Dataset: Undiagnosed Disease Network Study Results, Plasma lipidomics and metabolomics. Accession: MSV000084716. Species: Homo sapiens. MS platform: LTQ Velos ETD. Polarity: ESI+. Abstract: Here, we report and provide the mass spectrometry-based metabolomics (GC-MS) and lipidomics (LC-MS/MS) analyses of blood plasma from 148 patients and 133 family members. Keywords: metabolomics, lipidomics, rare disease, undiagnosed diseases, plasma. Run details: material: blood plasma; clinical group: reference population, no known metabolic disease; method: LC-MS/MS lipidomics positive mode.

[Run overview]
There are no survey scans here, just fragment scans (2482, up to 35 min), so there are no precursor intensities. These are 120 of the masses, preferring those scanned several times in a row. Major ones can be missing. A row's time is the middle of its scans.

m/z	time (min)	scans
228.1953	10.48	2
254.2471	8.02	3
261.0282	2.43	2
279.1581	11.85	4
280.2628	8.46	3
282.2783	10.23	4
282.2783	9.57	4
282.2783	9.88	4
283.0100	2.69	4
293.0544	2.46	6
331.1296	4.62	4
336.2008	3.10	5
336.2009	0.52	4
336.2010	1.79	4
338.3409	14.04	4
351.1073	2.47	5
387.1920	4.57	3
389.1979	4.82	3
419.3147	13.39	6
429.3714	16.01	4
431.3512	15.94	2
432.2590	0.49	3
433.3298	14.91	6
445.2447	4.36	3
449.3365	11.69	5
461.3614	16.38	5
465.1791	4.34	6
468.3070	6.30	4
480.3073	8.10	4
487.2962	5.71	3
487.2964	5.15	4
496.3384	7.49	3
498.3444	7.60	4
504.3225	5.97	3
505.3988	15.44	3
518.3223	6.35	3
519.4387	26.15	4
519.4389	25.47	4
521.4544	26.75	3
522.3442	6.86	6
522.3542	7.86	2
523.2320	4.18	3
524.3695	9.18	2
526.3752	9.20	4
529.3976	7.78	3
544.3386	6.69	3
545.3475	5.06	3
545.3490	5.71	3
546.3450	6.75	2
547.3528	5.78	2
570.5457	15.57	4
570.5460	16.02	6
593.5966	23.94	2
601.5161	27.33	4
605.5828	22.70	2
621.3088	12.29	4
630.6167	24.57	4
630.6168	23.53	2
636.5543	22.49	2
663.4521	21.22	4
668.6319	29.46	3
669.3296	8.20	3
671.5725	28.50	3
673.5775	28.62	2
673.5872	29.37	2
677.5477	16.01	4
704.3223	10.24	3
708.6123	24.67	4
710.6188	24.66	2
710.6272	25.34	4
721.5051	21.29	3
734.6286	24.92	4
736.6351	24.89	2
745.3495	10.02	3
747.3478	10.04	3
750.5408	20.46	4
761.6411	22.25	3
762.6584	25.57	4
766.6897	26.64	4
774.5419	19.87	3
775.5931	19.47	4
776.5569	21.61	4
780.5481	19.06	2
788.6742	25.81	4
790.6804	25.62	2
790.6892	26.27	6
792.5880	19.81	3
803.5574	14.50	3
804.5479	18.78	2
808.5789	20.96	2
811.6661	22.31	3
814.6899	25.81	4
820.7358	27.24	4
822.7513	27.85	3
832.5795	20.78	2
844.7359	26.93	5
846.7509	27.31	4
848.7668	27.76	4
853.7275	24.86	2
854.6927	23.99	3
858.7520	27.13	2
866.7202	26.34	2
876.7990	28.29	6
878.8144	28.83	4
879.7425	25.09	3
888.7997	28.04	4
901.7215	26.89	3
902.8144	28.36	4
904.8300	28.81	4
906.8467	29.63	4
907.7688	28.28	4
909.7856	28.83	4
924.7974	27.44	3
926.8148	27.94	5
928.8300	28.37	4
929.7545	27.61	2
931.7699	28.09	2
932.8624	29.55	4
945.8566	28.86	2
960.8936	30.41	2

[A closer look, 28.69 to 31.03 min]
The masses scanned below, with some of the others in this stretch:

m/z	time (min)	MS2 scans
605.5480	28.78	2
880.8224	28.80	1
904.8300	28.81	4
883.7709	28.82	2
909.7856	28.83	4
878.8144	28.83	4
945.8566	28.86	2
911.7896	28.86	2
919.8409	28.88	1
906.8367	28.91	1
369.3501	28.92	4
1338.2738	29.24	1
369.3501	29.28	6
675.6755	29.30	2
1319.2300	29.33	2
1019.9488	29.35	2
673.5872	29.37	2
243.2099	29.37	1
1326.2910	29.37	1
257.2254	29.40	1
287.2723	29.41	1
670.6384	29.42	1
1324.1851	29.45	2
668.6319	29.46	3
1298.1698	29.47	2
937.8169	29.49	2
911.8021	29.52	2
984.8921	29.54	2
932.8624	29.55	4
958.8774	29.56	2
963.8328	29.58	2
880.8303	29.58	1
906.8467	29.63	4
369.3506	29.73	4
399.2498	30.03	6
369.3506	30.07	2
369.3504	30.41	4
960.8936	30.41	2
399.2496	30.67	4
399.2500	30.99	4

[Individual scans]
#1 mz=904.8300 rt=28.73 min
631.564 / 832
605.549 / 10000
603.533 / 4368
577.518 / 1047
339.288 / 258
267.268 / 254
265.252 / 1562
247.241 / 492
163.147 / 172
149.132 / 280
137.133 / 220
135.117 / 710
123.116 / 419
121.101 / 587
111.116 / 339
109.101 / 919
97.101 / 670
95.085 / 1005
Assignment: Level 3: TG 54:2 | C57H106O6 | [M+NH4]+.
Assigned peaks:
- 95.085 = C7H11+
- 97.101 = C7H13+
- 109.101 = C8H13+
- 121.101 = C9H13+
- 123.116 = C9H15+
- 135.117 = C10H15+
- 247.241 = C18H31+
- 265.252 = C18H33O+
- 577.518 = C37H69O4+
- 603.533 = C39H71O4+
- 605.549 = C39H73O4+
- 631.564 = C41H75O4+

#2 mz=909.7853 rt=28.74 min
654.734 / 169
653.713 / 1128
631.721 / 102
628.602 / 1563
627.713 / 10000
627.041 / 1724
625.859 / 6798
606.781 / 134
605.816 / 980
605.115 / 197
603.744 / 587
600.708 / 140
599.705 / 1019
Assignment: Comes out with scan 1, and the two masses fit one molecule, C57H106O6, as [M+NH4]+ there and [M+Na]+ here. So this ion is probably C57H106NaO6+.

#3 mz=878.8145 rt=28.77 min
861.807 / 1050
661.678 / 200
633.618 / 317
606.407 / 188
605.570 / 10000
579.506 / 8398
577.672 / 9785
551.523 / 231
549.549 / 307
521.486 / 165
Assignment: Best ion formula, uncertain: C55H108NO6+.

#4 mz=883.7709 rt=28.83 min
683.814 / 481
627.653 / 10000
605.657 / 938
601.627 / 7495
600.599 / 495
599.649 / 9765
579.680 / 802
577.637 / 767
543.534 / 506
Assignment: Ion formula C55H104NaO6+; adduct and structure open. (p = 0.97). Likely class: Glycerolipids. A better scan would help confirm this.
Assigned peaks:
- 543.534 = C34H71O4+
- 599.649 = C43H83+
- 605.657 = C42H85O+

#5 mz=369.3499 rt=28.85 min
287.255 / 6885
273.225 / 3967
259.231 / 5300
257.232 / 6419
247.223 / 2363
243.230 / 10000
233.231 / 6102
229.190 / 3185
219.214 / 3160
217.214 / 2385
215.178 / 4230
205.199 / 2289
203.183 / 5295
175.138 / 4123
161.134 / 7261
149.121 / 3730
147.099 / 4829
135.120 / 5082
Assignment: Best ion formula, uncertain: C27H45+. A better scan would help confirm this. Much of the strong signal is not assigned to this ion.

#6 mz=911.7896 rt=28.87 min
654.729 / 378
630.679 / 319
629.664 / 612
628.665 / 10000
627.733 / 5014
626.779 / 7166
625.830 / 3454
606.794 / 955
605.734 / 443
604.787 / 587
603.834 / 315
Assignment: Best ion formula, uncertain: C57H106NaO6+. The selected precursor is its M+2 isotope peak.

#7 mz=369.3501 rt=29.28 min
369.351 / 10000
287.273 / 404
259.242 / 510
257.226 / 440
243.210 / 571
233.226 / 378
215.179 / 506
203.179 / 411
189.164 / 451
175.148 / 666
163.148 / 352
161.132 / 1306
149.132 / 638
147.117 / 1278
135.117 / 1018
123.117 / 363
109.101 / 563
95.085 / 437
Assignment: Ion formula C27H45+; adduct and structure open. (p = 1.00). Likely class: Steroids and steroid derivatives.
Assigned peaks:
- 95.085 = C7H11+
- 109.101 = C8H13+
- 123.117 = C9H15+
- 135.117 = C10H15+
- 147.117 = C11H15+
- 149.132 = C11H17+
- 161.132 = C12H17+
- 163.148 = C12H19+
- 175.148 = C13H19+
- 189.164 = C14H21+
- 203.179 = C15H23+
- 215.179 = C16H23+
- 233.226 = C17H29+
- 243.210 = C18H27+
- 257.226 = C19H29+
- 259.242 = C19H31+
- 287.273 = C21H35+ loss of C6H10
- 369.351 = C27H45+ precursor

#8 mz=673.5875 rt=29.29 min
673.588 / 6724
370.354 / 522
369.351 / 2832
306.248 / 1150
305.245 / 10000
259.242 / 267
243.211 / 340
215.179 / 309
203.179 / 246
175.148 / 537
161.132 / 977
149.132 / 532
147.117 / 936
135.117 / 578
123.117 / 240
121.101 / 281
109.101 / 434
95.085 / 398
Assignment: Likely formula C45H78O2 ([M+Na]+, ion C45H78NaO2+). (p = 0.97).
Assigned peaks:
- 109.101 = C8H13+
- 135.117 = C10H15+
- 147.117 = C11H15+
- 149.132 = C11H17+
- 161.132 = C12H17+
- 175.148 = C13H19+
- 305.245 = C18H34NaO2+
- 369.351 = C27H45+
- 673.588 = C45H78NaO2+ precursor

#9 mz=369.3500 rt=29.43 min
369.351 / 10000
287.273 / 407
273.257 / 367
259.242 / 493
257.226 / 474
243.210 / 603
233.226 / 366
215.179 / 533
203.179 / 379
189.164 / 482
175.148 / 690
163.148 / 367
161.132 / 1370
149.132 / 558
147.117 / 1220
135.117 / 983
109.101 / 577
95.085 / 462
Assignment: Ion formula C27H45+; adduct and structure open. (p = 1.00). Likely class: Steroids and steroid derivatives.
Assigned peaks:
- 95.085 = C7H11+
- 109.101 = C8H13+
- 135.117 = C10H15+
- 147.117 = C11H15+
- 149.132 = C11H17+
- 161.132 = C12H17+
- 163.148 = C12H19+
- 175.148 = C13H19+
- 189.164 = C14H21+
- 203.179 = C15H23+
- 215.179 = C16H23+
- 233.226 = C17H29+
- 243.210 = C18H27+
- 257.226 = C19H29+
- 259.242 = C19H31+
- 273.257 = C20H33+ loss of C7H12
- 287.273 = C21H35+ loss of C6H10
- 369.351 = C27H45+ precursor

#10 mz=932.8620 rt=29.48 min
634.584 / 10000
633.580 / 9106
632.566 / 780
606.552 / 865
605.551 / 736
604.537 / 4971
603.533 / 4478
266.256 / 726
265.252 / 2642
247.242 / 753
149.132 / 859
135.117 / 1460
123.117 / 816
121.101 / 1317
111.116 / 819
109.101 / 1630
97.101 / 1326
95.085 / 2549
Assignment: triacylglycerol; TG 56:2; C59H110O6; [M+NH4]+. Sum composition; the individual chains are not resolved.
Assigned peaks:
- 95.085 = C7H11+
- 97.101 = C7H13+
- 109.101 = C8H13+
- 111.116 = C8H15+
- 121.101 = C9H13+
- 123.117 = C9H15+
- 135.117 = C10H15+
- 149.132 = C11H17+
- 247.242 = C18H31+
- 265.252 = C18H33O+
- 603.533 = C39H71O4+
- 605.551 = C39H73O4+
- 633.580 = C41H77O4+

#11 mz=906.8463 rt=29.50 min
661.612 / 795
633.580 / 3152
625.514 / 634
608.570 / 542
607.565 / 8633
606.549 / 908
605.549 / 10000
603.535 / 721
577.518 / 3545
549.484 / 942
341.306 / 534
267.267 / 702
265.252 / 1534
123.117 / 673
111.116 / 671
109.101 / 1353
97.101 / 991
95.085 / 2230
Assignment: Lipid: TG 54:1 (C57H108O6, [M+NH4]+).
Assigned peaks:
- 95.085 = C7H11+
- 97.101 = C7H13+
- 109.101 = C8H13+
- 111.116 = C8H15+
- 123.117 = C9H15+
- 265.252 = C18H33O+
- 267.267 = C18H35O+
- 577.518 = C37H69O4+
- 605.549 = C39H73O4+
- 607.565 = C39H75O4+
- 633.580 = C41H77O4+
- 661.612 = C43H81O4+

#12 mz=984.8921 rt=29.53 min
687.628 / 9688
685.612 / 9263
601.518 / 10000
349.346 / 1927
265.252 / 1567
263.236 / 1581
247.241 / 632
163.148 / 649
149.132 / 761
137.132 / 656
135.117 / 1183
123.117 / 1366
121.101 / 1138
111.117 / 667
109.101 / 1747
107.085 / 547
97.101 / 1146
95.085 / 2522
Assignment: Level 3: TG 60:4 | C63H114O6 | [M+NH4]+.
Assigned peaks:
- 95.085 = C7H11+
- 97.101 = C7H13+
- 107.085 = C8H11+
- 109.101 = C8H13+
- 111.117 = C8H15+
- 121.101 = C9H13+
- 123.117 = C9H15+
- 135.117 = C10H15+
- 137.132 = C10H17+
- 149.132 = C11H17+
- 163.148 = C12H19+
- 247.241 = C18H31+
- 263.236 = C18H31O+
- 265.252 = C18H33O+
- 349.346 = C24H45O+
- 601.518 = C39H69O4+
- 685.612 = C45H81O4+
- 687.628 = C45H83O4+

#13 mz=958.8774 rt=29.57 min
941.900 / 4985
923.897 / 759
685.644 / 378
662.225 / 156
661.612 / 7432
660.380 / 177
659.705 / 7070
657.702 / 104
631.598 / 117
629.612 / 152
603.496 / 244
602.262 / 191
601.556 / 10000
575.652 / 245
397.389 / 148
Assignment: Best ion formula, uncertain: C61H116NO6+.
Assigned peaks:
- 601.556 = C40H73O3+
- 659.705 = C46H91O+
- 661.612 = C43H81O4+

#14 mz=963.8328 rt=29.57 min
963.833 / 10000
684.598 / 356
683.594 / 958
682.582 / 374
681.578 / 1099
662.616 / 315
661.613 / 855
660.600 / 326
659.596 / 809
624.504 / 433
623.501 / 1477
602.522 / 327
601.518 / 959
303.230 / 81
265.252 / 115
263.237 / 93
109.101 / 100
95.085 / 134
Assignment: Best ion formula, uncertain: C61H112NaO6+.
Assigned peaks:
- 95.085 = C7H11+
- 109.101 = C8H13+
- 263.237 = C18H31O+
- 265.252 = C18H33O+
- 303.230 = C18H32NaO2+
- 601.518 = C39H69O4+
- 623.501 = C39H68NaO4+
- 659.596 = C43H79O4+
- 661.613 = C43H81O4+
- 963.833 = C61H112NaO6+ precursor

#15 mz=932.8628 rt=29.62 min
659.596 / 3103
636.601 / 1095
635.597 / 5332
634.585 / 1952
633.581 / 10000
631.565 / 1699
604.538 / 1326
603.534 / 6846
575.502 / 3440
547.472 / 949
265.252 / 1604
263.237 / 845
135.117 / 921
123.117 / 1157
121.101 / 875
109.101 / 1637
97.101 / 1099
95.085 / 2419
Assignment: [M+NH4]+ of TG 56:2, C59H110O6 (rule-based lipid annotation).
Assigned peaks:
- 95.085 = C7H11+
- 97.101 = C7H13+
- 109.101 = C8H13+
- 121.101 = C9H13+
- 123.117 = C9H15+
- 135.117 = C10H15+
- 263.237 = C18H31O+
- 265.252 = C18H33O+
- 547.472 = C35H63O4+
- 575.502 = C37H67O4+
- 603.534 = C39H71O4+
- 631.565 = C41H75O4+
- 633.581 = C41H77O4+
- 635.597 = C41H79O4+
- 659.596 = C43H79O4+

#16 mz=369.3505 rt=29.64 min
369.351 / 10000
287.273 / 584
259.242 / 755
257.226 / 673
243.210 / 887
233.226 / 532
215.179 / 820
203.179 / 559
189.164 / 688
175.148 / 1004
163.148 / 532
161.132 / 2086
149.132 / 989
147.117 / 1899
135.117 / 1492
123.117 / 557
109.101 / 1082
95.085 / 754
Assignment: Ion formula C27H45+; adduct and structure open. (p = 1.00). Likely class: Steroids and steroid derivatives.
Assigned peaks:
- 95.085 = C7H11+
- 109.101 = C8H13+
- 123.117 = C9H15+
- 135.117 = C10H15+
- 147.117 = C11H15+
- 149.132 = C11H17+
- 161.132 = C12H17+
- 163.148 = C12H19+
- 175.148 = C13H19+
- 189.164 = C14H21+
- 203.179 = C15H23+
- 215.179 = C16H23+
- 233.226 = C17H29+
- 243.210 = C18H27+
- 257.226 = C19H29+
- 259.242 = C19H31+
- 287.273 = C21H35+ loss of C6H10
- 369.351 = C27H45+ precursor

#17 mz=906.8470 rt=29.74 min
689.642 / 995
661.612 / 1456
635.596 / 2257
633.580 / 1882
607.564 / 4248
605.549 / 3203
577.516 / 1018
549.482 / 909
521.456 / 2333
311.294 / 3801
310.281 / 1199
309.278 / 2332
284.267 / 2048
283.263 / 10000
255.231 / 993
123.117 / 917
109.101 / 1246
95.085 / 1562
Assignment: Level 3: TG 54:1 | C57H108O6 | [M+NH4]+. Sum composition; the individual chains are not resolved.
Assigned peaks:
- 95.085 = C7H11+
- 109.101 = C8H13+
- 123.117 = C9H15+
- 255.231 = C16H31O2+
- 283.263 = C18H35O2+
- 309.278 = C20H37O2+
- 311.294 = C20H39O2+
- 521.456 = C33H61O4+
- 577.516 = C37H69O4+
- 605.549 = C39H73O4+
- 607.564 = C39H75O4+
- 633.580 = C41H77O4+
- 635.596 = C41H79O4+
- 661.612 = C43H81O4+
- 689.642 = C45H85O4+

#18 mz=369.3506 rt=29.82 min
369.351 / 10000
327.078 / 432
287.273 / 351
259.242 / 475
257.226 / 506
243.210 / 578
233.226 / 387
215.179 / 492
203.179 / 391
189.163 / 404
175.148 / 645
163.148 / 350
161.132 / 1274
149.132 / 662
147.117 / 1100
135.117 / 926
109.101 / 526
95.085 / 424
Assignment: Ion formula C27H45+; adduct and structure open. (p = 1.00). Likely class: Steroids and steroid derivatives.
Assigned peaks:
- 95.085 = C7H11+
- 109.101 = C8H13+
- 135.117 = C10H15+
- 147.117 = C11H15+
- 149.132 = C11H17+
- 161.132 = C12H17+
- 163.148 = C12H19+
- 175.148 = C13H19+
- 189.163 = C14H21+
- 203.179 = C15H23+
- 215.179 = C16H23+
- 233.226 = C17H29+
- 243.210 = C18H27+
- 257.226 = C19H29+
- 259.242 = C19H31+
- 287.273 = C21H35+ loss of C6H10
- 369.351 = C27H45+ precursor

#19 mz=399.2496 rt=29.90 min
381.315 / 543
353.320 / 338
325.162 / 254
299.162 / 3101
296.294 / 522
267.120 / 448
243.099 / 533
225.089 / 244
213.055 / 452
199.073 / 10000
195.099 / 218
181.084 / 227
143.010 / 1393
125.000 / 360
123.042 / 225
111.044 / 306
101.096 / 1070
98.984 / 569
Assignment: Formula C18H39O7P, ion [M+H]+. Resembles Tri(butoxyethyl)phosphate (CCCCOCCOP(=O)(OCCOCCCC)OCCOCCCC) but not peak for peak; possibly an isomer.
Assigned peaks:
- 98.984 = H4O4P+
- 101.096 = C6H13O+
- 125.000 = C2H6O4P+
- 143.010 = C2H8O5P+
- 199.073 = C6H16O5P+
- 225.089 = C8H18O5P+
- 243.099 = C8H20O6P+
- 299.162 = C12H28O6P+

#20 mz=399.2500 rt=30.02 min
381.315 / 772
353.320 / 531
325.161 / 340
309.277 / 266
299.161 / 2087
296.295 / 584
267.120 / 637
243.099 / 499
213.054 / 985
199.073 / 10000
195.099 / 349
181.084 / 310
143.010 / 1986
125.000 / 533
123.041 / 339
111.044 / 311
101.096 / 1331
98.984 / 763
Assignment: Level 3: C18H39O7P | [M+H]+ | Tri(butoxyethyl)phosphate or isomer | CCCCOCCOP(=O)(OCCOCCCC)OCCOCCCC. Compound class: Organic acids and derivatives > Organic phosphoric acids and derivatives.
Assigned peaks:
- 98.984 = H4O4P+
- 101.096 = C6H13O+
- 125.000 = C2H6O4P+
- 143.010 = C2H8O5P+
- 199.073 = C6H16O5P+
- 243.099 = C8H20O6P+
- 299.161 = C12H28O6P+

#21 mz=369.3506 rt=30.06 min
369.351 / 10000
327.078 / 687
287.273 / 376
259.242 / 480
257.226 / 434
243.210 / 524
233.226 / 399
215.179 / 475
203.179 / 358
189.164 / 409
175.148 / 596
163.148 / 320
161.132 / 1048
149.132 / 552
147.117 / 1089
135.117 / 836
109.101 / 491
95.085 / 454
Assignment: Ion formula C27H45+; adduct and structure open. (p = 1.00). Likely class: Steroids and steroid derivatives.
Assigned peaks:
- 95.085 = C7H11+
- 109.101 = C8H13+
- 135.117 = C10H15+
- 147.117 = C11H15+
- 149.132 = C11H17+
- 161.132 = C12H17+
- 163.148 = C12H19+
- 175.148 = C13H19+
- 189.164 = C14H21+
- 203.179 = C15H23+
- 215.179 = C16H23+
- 233.226 = C17H29+
- 243.210 = C18H27+
- 257.226 = C19H29+
- 259.242 = C19H31+
- 287.273 = C21H35+ loss of C6H10
- 369.351 = C27H45+ precursor

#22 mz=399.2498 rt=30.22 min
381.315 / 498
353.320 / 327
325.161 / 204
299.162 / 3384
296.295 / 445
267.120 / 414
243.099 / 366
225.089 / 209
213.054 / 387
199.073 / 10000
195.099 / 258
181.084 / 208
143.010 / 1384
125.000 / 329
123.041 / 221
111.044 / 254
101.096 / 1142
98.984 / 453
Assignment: Tentative: Tri(butoxyethyl)phosphate (C18H39O7P, [M+H]+), CCCCOCCOP(=O)(OCCOCCCC)OCCOCCCC, or a close isomer. Compound class: Organic acids and derivatives > Organic phosphoric acids and derivatives.
Assigned peaks:
- 98.984 = H4O4P+
- 101.096 = C6H13O+
- 125.000 = C2H6O4P+
- 143.010 = C2H8O5P+
- 199.073 = C6H16O5P+
- 243.099 = C8H20O6P+
- 299.162 = C12H28O6P+

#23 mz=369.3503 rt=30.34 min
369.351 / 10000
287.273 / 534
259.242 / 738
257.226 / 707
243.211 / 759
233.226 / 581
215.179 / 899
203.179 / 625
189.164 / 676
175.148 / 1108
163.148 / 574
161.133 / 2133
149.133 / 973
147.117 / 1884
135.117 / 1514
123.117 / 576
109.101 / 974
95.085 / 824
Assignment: Ion formula C27H45+; adduct and structure open. (p = 1.00).
Assigned peaks:
- 95.085 = C7H11+
- 109.101 = C8H13+
- 123.117 = C9H15+
- 135.117 = C10H15+
- 147.117 = C11H15+
- 149.133 = C11H17+
- 161.133 = C12H17+
- 163.148 = C12H19+
- 175.148 = C13H19+
- 189.164 = C14H21+
- 203.179 = C15H23+
- 215.179 = C16H23+
- 233.226 = C17H29+
- 243.211 = C18H27+
- 257.226 = C19H29+
- 259.242 = C19H31+
- 287.273 = C21H35+ loss of C6H10
- 369.351 = C27H45+ precursor

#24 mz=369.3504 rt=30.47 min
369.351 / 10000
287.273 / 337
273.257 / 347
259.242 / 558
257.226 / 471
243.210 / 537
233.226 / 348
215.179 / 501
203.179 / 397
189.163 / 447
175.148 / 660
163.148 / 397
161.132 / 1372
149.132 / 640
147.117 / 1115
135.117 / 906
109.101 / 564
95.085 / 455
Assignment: Ion formula C27H45+; adduct and structure open. (p = 1.00). Likely class: Steroids and steroid derivatives.
Assigned peaks:
- 95.085 = C7H11+
- 109.101 = C8H13+
- 135.117 = C10H15+
- 147.117 = C11H15+
- 149.132 = C11H17+
- 161.132 = C12H17+
- 163.148 = C12H19+
- 175.148 = C13H19+
- 189.163 = C14H21+
- 203.179 = C15H23+
- 215.179 = C16H23+
- 233.226 = C17H29+
- 243.210 = C18H27+
- 257.226 = C19H29+
- 259.242 = C19H31+
- 273.257 = C20H33+ loss of C7H12
- 287.273 = C21H35+ loss of C6H10
- 369.351 = C27H45+ precursor

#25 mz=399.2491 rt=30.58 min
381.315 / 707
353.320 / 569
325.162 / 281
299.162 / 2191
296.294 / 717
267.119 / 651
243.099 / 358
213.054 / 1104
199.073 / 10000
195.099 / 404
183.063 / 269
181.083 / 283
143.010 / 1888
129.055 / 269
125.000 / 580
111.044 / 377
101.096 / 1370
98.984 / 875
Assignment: Tentative: Tri(butoxyethyl)phosphate (C18H39O7P, [M+H]+), CCCCOCCOP(=O)(OCCOCCCC)OCCOCCCC, or a close isomer. Belongs to Organic phosphoric acids and derivatives.
Assigned peaks:
- 98.984 = H4O4P+
- 101.096 = C6H13O+
- 125.000 = C2H6O4P+
- 143.010 = C2H8O5P+
- 199.073 = C6H16O5P+
- 243.099 = C8H20O6P+
- 299.162 = C12H28O6P+

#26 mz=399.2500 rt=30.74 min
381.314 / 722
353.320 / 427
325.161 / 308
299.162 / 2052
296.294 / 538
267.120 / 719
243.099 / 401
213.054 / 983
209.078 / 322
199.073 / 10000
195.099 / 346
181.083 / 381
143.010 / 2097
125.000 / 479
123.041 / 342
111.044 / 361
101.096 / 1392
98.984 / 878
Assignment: Formula C18H39O7P, ion [M+H]+. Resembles Tri(butoxyethyl)phosphate (CCCCOCCOP(=O)(OCCOCCCC)OCCOCCCC) but not peak for peak; possibly an isomer.
Assigned peaks:
- 98.984 = H4O4P+
- 101.096 = C6H13O+
- 125.000 = C2H6O4P+
- 143.010 = C2H8O5P+
- 199.073 = C6H16O5P+
- 243.099 = C8H20O6P+
- 299.162 = C12H28O6P+

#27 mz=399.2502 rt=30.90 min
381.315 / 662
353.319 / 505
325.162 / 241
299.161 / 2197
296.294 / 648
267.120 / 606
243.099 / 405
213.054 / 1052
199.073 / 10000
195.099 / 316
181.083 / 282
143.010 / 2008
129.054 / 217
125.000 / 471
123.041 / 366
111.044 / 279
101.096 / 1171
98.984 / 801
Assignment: Formula C18H39O7P, ion [M+H]+. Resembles Tri(butoxyethyl)phosphate (O=P(OCCOCCCC)(OCCOCCCC)OCCOCCCC) but not peak for peak; possibly an isomer. Belongs to Organic acids and derivatives > Organic phosphoric acids and derivatives.
Assigned peaks:
- 98.984 = H4O4P+
- 101.096 = C6H13O+
- 125.000 = C2H6O4P+
- 143.010 = C2H8O5P+
- 199.073 = C6H16O5P+
- 243.099 = C8H20O6P+
- 299.161 = C12H28O6P+

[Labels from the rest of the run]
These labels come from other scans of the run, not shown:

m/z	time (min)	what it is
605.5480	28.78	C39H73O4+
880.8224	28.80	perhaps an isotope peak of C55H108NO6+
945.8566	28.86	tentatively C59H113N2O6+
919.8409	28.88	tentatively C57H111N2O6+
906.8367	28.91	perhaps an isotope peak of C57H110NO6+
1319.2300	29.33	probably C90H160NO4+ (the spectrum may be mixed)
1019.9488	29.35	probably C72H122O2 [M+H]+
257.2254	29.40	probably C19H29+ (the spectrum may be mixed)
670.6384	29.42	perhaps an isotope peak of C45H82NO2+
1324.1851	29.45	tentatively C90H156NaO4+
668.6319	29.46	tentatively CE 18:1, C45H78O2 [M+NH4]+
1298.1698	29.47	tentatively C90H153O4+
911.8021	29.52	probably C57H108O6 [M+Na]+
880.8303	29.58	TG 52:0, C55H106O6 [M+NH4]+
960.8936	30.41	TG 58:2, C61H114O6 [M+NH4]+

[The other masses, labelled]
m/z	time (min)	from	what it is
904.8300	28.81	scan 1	TG 54:2, C57H106O6 [M+NH4]+
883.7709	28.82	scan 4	probably C55H104NaO6+
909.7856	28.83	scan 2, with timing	probably [M+Na]+ of the molecule that gives 904.8300 (TG 54:2)
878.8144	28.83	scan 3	tentatively C55H108NO6+
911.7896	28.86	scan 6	perhaps an isotope peak of C57H106NaO6+
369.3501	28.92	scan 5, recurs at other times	tentatively C27H45+ (the spectrum may be mixed) (perhaps background, or a peak's tail)
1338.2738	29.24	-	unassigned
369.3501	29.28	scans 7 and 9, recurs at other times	C27H45+ (perhaps background, or a peak's tail)
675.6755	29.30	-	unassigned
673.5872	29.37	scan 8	probably C45H78O2 [M+Na]+
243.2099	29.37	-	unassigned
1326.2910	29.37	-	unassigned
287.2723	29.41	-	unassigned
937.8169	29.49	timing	probably [M+Na]+ of the molecule that gives 932.8624 (TG 56:2)
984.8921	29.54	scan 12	TG 60:4, C63H114O6 [M+NH4]+
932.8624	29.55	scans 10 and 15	TG 56:2, C59H110O6 [M+NH4]+
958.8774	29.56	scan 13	tentatively C61H116NO6+
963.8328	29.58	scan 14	tentatively C61H112NaO6+
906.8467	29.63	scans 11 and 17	TG 54:1, C57H108O6 [M+NH4]+
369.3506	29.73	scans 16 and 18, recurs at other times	C27H45+ (perhaps background, or a peak's tail)
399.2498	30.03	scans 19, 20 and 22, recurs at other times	tentatively Tri(butoxyethyl)phosphate or an isomer, C18H39O7P [M+H]+, usually a lab contaminant (perhaps background, or a peak's tail)
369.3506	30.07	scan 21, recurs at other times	C27H45+ (perhaps background, or a peak's tail)
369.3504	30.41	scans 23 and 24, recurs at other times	C27H45+ (perhaps background, or a peak's tail)
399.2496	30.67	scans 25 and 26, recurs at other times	tentatively Tri(butoxyethyl)phosphate or an isomer, C18H39O7P [M+H]+, usually a lab contaminant (perhaps background, or a peak's tail)
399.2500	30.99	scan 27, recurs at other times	tentatively Tri(butoxyethyl)phosphate or an isomer, C18H39O7P [M+H]+, usually a lab contaminant (perhaps background, or a peak's tail)

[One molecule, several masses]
- At 28.81 min, 2 masses probably come from one molecule, TG 54:2 (C57H106O6): 904.8300 [M+NH4]+ and 909.7856 [M+Na]+.
- At 29.55 min, 2 masses probably come from one molecule, TG 56:2 (C59H110O6): 932.8624 [M+NH4]+ and 937.8169 [M+Na]+.